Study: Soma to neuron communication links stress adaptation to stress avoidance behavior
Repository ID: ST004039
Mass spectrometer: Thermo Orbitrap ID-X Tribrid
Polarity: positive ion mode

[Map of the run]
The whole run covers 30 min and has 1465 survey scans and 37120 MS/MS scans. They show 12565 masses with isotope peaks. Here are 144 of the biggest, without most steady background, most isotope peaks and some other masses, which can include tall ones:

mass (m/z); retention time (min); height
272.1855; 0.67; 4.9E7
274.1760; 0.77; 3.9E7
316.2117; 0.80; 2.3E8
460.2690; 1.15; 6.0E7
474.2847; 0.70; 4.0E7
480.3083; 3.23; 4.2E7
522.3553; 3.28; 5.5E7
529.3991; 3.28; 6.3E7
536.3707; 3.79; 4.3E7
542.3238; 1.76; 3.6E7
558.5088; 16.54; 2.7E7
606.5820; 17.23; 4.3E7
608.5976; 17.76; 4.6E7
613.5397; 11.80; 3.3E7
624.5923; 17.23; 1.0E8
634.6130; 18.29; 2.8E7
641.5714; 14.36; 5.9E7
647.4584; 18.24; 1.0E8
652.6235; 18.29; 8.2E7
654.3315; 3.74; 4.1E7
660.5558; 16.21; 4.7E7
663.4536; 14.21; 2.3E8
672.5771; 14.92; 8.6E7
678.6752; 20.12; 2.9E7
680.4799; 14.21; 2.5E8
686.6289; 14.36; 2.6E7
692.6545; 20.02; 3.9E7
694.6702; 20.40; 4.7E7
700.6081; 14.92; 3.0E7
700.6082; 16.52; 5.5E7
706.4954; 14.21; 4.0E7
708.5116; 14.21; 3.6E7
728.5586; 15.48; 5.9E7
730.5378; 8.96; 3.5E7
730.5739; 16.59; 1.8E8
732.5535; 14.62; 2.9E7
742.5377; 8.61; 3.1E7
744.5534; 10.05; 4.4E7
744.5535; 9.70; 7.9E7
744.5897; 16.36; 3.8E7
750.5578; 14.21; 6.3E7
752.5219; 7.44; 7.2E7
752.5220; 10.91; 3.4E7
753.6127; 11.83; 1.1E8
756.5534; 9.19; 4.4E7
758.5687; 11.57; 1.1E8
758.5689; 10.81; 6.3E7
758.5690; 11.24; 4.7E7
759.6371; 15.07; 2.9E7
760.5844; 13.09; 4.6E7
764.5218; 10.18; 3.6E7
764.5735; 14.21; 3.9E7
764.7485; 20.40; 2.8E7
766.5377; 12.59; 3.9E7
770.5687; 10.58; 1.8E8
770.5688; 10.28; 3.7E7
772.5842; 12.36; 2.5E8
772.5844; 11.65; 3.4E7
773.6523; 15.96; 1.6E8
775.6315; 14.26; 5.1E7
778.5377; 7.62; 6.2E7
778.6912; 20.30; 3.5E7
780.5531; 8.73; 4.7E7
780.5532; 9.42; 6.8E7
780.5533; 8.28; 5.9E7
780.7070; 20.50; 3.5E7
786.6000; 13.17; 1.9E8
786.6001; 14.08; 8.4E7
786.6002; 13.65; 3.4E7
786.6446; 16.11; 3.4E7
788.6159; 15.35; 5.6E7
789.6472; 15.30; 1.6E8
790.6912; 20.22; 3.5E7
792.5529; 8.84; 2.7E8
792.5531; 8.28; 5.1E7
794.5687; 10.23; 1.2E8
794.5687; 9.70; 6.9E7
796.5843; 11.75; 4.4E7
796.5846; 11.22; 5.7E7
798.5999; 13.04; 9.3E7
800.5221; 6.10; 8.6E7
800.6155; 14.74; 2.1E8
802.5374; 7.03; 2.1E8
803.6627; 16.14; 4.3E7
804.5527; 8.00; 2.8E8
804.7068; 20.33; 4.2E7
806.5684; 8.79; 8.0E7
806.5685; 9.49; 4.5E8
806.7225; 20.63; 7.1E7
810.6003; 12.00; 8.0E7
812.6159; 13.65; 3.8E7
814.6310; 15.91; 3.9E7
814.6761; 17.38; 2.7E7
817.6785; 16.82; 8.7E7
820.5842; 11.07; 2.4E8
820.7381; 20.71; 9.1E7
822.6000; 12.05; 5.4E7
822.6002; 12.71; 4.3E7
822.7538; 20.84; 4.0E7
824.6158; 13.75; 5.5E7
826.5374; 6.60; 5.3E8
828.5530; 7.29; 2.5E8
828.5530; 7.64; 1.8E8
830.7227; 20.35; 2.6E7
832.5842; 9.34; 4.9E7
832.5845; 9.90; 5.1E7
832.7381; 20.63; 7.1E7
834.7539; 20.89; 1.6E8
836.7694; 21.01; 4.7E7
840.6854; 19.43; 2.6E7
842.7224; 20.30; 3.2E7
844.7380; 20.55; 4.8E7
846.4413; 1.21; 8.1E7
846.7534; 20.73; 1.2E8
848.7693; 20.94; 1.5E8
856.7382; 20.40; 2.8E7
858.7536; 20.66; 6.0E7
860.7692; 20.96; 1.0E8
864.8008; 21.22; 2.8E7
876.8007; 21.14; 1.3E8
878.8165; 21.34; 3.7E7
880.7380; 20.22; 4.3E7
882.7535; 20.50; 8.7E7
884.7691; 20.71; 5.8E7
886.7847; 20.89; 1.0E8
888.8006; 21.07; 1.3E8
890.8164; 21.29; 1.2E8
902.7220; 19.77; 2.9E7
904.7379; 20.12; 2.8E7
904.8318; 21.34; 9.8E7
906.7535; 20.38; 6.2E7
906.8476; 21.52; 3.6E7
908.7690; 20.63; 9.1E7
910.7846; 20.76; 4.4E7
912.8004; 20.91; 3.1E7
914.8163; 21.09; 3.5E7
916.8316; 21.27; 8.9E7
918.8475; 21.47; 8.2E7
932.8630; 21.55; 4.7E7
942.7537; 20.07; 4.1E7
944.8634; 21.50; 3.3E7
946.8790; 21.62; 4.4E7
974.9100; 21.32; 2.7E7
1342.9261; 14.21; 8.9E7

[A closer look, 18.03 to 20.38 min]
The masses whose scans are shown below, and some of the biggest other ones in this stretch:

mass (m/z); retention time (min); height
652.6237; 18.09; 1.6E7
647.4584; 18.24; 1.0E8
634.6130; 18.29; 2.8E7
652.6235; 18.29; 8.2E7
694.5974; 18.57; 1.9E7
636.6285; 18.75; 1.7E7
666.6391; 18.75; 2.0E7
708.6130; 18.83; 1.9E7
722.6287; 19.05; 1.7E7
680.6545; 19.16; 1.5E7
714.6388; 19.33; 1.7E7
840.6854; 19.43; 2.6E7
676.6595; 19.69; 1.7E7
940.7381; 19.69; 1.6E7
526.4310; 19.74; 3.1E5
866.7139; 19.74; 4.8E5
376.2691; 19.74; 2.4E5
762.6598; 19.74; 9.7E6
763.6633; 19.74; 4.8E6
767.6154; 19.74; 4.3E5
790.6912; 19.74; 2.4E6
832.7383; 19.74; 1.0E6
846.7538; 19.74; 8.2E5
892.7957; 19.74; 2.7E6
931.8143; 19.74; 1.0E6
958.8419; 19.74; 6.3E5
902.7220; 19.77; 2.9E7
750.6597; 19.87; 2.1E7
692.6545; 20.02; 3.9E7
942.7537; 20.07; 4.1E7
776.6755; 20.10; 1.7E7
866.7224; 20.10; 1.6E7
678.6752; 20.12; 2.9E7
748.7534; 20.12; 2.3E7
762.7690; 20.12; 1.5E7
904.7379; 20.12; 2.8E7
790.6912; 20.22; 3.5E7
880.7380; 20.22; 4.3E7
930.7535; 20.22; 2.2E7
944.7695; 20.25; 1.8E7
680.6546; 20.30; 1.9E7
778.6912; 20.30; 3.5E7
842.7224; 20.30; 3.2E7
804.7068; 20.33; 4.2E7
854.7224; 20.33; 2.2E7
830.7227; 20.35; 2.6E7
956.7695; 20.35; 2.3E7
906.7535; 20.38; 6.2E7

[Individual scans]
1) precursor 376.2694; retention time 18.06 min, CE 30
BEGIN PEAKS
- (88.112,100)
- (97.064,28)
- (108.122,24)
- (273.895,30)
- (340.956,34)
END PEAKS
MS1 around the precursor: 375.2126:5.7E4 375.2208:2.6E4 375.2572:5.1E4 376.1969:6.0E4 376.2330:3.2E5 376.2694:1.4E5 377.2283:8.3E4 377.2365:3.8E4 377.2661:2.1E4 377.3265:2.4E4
Tentative composition C19H38NO6+. This scan alone may not settle the call. Confidence 0.89. The spectrum may be mixed.
Peak assignments: 88.112 C5H14N+; 97.064 C6H9O+

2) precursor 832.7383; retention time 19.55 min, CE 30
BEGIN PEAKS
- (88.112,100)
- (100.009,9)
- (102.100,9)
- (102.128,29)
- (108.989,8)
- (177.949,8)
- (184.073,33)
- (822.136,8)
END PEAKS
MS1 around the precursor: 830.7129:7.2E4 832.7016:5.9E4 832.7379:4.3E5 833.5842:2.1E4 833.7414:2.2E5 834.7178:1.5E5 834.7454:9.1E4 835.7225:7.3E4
By mass alone: 102.128 C6H16N+, 88.112 C5H14N+. No confident formula. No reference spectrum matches.

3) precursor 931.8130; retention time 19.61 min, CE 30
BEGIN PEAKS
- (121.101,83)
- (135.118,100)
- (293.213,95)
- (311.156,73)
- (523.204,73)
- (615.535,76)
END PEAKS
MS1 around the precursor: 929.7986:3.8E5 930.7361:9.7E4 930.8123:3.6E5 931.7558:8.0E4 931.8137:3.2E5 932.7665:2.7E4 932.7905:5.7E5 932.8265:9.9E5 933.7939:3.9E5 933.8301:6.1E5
Tentative composition C58H108NO7+. The selected precursor is its M+1 isotope peak.

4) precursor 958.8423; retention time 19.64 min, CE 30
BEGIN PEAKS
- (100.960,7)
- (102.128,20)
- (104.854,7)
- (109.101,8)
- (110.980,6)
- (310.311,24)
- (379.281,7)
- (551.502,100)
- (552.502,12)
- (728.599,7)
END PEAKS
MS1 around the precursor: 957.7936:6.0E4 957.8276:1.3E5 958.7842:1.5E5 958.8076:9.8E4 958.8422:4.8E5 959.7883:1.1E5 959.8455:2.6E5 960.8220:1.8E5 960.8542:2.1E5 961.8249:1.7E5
By mass alone: 109.101 C8H13+, 102.128 C6H16N+. No confident formula. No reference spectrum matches.

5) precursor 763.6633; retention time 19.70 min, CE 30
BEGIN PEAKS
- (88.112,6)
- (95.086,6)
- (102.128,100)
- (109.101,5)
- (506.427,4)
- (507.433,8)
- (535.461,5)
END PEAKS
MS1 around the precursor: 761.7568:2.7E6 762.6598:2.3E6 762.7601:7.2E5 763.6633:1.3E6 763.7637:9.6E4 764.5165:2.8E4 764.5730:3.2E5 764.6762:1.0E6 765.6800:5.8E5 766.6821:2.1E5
The ion is C47H88NO6+. Confidence 0.95. Likely class: Glycerolipids. The selected precursor is its M+1 isotope peak.

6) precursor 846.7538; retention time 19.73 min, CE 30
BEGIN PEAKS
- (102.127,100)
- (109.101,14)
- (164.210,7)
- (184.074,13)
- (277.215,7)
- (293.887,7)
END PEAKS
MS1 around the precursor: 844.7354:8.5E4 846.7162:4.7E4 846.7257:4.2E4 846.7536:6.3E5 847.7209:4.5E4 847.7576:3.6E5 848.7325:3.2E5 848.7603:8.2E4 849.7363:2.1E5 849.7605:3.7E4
The ion is C53H100NO6+. Confidence 0.98. Likely class: Glycerolipids.
Peak assignments: 109.101 C8H13+; 277.215 C18H29O2+

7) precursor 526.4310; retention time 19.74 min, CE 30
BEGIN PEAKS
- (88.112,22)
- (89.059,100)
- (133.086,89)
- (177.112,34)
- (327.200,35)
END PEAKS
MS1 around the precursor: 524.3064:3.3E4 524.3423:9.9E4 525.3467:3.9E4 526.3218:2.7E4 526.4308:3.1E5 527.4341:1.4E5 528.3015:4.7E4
The ion is C27H60NO8+. Confidence 0.94. Likely class: Organooxygen compounds.
Peak assignments: 327.200 C14H31O8+

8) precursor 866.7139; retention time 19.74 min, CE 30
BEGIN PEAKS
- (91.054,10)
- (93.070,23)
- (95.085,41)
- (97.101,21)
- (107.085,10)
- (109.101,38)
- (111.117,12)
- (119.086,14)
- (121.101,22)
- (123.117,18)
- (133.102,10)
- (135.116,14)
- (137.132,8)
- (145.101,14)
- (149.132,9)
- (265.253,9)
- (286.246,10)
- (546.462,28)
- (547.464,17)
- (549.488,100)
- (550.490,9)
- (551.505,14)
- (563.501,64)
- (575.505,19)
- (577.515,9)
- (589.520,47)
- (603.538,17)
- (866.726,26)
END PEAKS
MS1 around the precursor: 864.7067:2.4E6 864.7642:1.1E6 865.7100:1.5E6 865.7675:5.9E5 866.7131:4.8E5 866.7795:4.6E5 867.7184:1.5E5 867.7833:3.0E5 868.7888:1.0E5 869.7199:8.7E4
Tentative composition C55H94NO6+. The selected precursor is its M+2 isotope peak. Confidence 0.63.

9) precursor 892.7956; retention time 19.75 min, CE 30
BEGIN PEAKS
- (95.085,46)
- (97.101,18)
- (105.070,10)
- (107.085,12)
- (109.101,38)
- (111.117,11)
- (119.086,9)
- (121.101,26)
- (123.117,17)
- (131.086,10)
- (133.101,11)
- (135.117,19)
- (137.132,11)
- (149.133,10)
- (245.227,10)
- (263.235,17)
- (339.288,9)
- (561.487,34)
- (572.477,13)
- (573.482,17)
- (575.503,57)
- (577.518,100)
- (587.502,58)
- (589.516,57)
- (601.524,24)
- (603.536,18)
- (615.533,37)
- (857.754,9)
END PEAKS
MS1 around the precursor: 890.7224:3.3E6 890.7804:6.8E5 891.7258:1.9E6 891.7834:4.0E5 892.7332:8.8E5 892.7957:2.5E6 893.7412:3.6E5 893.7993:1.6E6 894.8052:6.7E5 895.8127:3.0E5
Ion C55H106NO7+, likely [M+NH4]+ of C55H102O7; structure open. Confidence 0.96. Likely class: Glycerolipids.
Peak assignments: 95.085 C7H11+; 97.101 C7H13+; 105.070 C8H9+; 107.085 C8H11+; 109.101 C8H13+; 111.117 C8H15+; 119.086 C9H11+; 121.101 C9H13+; 123.117 C9H15+; 131.086 C10H11+; 133.101 C10H13+; 135.117 C10H15+; 137.132 C10H17+; 149.133 C11H17+; 245.227 C18H29+; 339.288 C21H39O3+; 561.487 C36H65O4+; 575.503 C37H67O4+; 577.518 C37H69O4+; 589.516 C38H69O4+

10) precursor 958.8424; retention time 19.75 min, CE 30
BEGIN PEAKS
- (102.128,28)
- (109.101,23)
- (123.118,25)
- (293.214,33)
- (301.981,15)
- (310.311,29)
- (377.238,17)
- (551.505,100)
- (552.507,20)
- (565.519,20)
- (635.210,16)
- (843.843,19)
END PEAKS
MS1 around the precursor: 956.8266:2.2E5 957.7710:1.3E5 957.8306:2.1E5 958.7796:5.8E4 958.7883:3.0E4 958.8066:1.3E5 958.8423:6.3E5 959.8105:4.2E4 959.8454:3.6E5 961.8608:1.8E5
By mass alone: 109.101 C8H13+, 102.128 C6H16N+. No confident formula. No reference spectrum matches.

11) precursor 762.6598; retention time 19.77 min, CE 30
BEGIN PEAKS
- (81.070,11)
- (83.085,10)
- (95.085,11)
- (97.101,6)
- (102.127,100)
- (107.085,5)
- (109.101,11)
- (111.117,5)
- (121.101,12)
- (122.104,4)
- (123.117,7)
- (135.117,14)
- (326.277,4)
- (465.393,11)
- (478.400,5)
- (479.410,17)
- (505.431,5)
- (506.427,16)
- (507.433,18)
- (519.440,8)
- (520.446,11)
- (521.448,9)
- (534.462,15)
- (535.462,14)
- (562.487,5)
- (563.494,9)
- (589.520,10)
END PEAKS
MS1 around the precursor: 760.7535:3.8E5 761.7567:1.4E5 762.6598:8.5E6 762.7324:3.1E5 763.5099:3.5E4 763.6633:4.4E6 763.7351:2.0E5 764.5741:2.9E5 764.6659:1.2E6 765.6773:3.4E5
The ion is C47H88NO6+. Confidence 0.97. Likely class: Glycerolipids.
Peak assignments: 81.070 C6H9+; 83.085 C6H11+; 95.085 C7H11+; 97.101 C7H13+; 107.085 C8H11+; 109.101 C8H13+; 111.117 C8H15+; 121.101 C9H13+; 123.117 C9H15+; 135.117 C10H15+; 465.393 C29H53O4+; 479.410 C30H55O4+; 519.440 C33H59O4+; 520.446 C33H60O4+•; 534.462 C34H62O4+•

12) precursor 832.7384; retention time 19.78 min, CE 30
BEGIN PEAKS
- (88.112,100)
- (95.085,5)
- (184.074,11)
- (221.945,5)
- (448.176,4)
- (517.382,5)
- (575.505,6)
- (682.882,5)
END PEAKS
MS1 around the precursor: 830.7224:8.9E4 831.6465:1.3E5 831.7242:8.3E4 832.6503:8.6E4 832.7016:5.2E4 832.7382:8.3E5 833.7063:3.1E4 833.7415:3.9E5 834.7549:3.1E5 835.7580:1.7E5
The ion is C52H98NO6+. Confidence 0.96.
Peak assignments: 95.085 C7H11+

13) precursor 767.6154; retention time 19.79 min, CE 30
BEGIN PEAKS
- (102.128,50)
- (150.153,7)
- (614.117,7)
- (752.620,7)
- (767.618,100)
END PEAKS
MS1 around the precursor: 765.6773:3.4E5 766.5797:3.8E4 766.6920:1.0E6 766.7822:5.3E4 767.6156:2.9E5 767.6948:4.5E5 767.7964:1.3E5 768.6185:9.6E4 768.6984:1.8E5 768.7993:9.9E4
The ion is C47H84NaO6+. Another ion of the same compound would help confirm this. The spectrum may be mixed.

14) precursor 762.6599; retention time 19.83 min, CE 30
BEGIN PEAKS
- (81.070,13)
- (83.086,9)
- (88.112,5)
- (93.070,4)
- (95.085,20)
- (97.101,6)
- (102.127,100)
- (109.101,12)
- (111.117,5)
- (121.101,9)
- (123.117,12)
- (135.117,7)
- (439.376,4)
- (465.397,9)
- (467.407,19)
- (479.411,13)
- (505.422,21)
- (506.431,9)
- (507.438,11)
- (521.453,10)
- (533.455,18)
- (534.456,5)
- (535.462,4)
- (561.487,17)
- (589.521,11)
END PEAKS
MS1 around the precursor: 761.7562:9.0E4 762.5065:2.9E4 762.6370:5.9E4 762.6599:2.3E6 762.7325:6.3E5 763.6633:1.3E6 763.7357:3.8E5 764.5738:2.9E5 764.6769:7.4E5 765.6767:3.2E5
The ion is C47H88NO6+. Confidence 0.97. Likely class: Glycerolipids.
Peak assignments: 81.070 C6H9+; 83.086 C6H11+; 93.070 C7H9+; 95.085 C7H11+; 97.101 C7H13+; 109.101 C8H13+; 111.117 C8H15+; 121.101 C9H13+; 123.117 C9H15+; 135.117 C10H15+; 439.376 C27H51O4+; 467.407 C29H55O4+; 533.455 C34H61O4+; 561.487 C36H65O4+

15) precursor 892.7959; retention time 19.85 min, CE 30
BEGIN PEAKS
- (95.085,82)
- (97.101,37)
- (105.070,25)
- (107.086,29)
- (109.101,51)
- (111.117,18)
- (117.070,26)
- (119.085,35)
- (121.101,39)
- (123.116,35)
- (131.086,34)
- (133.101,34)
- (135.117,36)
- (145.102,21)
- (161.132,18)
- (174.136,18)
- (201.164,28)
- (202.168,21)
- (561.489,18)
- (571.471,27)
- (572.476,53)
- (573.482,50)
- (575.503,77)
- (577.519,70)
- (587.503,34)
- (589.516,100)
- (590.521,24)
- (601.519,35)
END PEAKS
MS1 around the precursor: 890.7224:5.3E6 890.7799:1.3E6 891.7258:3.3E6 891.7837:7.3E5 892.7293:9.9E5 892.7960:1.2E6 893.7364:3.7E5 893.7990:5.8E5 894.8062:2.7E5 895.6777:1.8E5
The ion is C55H106NO7+. Confidence 0.97. Likely class: Glycerolipids.
Peak assignments: 95.085 C7H11+; 97.101 C7H13+; 105.070 C8H9+; 107.086 C8H11+; 109.101 C8H13+; 111.117 C8H15+; 117.070 C9H9+; 119.085 C9H11+; 121.101 C9H13+; 123.116 C9H15+; 131.086 C10H11+; 133.101 C10H13+; 135.117 C10H15+; 145.102 C11H13+; 161.132 C12H17+; 201.164 C15H21+; 575.503 C37H67O4+; 577.519 C37H69O4+

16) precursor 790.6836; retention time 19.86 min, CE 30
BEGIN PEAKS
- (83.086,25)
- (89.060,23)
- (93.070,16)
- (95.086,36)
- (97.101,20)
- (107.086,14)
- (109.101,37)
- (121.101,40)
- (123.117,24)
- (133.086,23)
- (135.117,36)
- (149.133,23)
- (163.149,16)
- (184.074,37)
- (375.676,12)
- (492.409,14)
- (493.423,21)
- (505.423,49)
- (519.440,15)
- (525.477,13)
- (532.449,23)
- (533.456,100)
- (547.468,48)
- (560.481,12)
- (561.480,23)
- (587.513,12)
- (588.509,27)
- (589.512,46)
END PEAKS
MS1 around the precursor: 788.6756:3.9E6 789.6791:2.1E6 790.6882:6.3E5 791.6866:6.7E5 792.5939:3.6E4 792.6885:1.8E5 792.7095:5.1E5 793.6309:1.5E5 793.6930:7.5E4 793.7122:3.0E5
By mass alone: 133.086 C6H13O3+, 123.117 C9H15+, 121.101 C9H13+, 109.101 C8H13+, 107.086 C8H11+, 97.101 C7H13+, 95.086 C7H11+, 93.070 C7H9+, 89.060 C4H9O2+, 83.086 C6H11+. Possible markers: 133.086 (polyethylene glycol unit), 89.060 (polyethylene glycol unit). No confident formula. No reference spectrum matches.

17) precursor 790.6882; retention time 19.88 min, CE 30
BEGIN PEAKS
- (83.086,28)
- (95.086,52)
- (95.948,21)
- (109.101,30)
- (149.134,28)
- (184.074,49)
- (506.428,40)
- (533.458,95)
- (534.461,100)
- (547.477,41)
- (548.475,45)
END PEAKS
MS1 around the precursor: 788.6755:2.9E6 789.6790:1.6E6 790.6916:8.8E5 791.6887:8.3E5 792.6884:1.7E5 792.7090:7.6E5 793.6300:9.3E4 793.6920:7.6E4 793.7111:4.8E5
By mass alone: 109.101 C8H13+, 95.086 C7H11+, 83.086 C6H11+. No confident formula. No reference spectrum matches.

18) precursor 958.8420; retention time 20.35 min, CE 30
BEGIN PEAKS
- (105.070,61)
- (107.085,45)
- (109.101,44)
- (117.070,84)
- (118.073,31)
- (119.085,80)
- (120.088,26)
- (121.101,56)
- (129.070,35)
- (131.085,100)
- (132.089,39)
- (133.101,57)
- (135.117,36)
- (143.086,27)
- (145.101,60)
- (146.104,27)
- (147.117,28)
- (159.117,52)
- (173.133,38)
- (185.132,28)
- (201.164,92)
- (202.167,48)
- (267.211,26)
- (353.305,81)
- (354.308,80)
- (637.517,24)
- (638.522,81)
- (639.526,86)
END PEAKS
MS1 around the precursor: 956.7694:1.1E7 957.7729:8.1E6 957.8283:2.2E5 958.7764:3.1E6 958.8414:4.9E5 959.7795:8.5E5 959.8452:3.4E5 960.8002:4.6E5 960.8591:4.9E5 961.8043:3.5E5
By mass alone: 173.133 C13H17+, 159.117 C12H15+, 145.101 C11H13+, 143.086 C11H11+, 135.117 C10H15+, 133.101 C10H13+, 131.085 C10H11+, 129.070 C10H9+, 121.101 C9H13+, 119.085 C9H11+, 117.070 C9H9+, 109.101 C8H13+, 107.085 C8H11+, 105.070 C8H9+. No confident formula. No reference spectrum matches. The spectrum may be mixed.

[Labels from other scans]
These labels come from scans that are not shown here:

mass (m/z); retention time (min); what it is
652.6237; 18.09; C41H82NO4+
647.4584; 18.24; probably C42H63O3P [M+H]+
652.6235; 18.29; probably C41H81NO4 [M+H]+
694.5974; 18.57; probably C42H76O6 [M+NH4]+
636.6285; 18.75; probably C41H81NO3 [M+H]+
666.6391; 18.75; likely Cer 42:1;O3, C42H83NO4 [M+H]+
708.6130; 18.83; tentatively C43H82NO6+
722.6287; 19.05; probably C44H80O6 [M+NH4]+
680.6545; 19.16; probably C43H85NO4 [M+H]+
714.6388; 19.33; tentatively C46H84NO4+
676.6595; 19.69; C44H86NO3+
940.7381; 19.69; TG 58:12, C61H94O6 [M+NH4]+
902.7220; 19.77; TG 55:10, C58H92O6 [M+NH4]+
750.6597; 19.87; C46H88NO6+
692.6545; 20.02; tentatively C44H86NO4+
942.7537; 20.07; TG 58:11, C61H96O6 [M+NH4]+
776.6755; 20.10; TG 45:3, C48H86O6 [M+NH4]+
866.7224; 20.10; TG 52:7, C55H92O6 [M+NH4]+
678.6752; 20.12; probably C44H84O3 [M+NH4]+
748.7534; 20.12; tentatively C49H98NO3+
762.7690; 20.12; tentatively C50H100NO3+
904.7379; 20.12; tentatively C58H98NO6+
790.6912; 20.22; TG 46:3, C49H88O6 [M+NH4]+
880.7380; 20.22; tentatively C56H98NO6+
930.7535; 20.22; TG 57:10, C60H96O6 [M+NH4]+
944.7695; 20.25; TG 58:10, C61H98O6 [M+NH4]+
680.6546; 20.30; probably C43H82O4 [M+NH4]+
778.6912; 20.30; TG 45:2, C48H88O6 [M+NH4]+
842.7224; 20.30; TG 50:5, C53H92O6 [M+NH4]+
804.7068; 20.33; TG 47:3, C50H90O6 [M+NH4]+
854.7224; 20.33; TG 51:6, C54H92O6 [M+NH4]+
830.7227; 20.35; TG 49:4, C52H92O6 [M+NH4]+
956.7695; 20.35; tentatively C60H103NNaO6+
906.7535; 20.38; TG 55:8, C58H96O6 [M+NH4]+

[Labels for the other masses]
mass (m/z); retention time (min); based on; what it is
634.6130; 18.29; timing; probably [M+H-H2O]+ of the molecule that gives 652.6235 (C41H81NO4)
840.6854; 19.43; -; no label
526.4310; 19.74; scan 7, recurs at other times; C27H60NO8+ (perhaps background, or a peak's tail)
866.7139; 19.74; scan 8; perhaps an isotope peak of C55H94NO6+
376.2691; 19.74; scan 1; tentatively C19H38NO6+ (the spectrum may be mixed)
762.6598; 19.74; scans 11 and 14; C47H88NO6+
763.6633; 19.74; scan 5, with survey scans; probably an isotope peak of 762.6598
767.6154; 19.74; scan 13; probably C47H84NaO6+ (the spectrum may be mixed)
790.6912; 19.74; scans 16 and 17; no label
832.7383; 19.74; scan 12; C52H98NO6+
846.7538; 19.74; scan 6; C53H100NO6+
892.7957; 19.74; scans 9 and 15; probably C55H102O7 [M+NH4]+
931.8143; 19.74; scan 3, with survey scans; probably an isotope peak of 930.8109
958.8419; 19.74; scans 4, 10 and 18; no label

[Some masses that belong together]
- At 18.29 min, 2 masses probably come from one molecule, C41H81NO4: 652.6235 [M+H]+ and 634.6130 [M+H-H2O]+.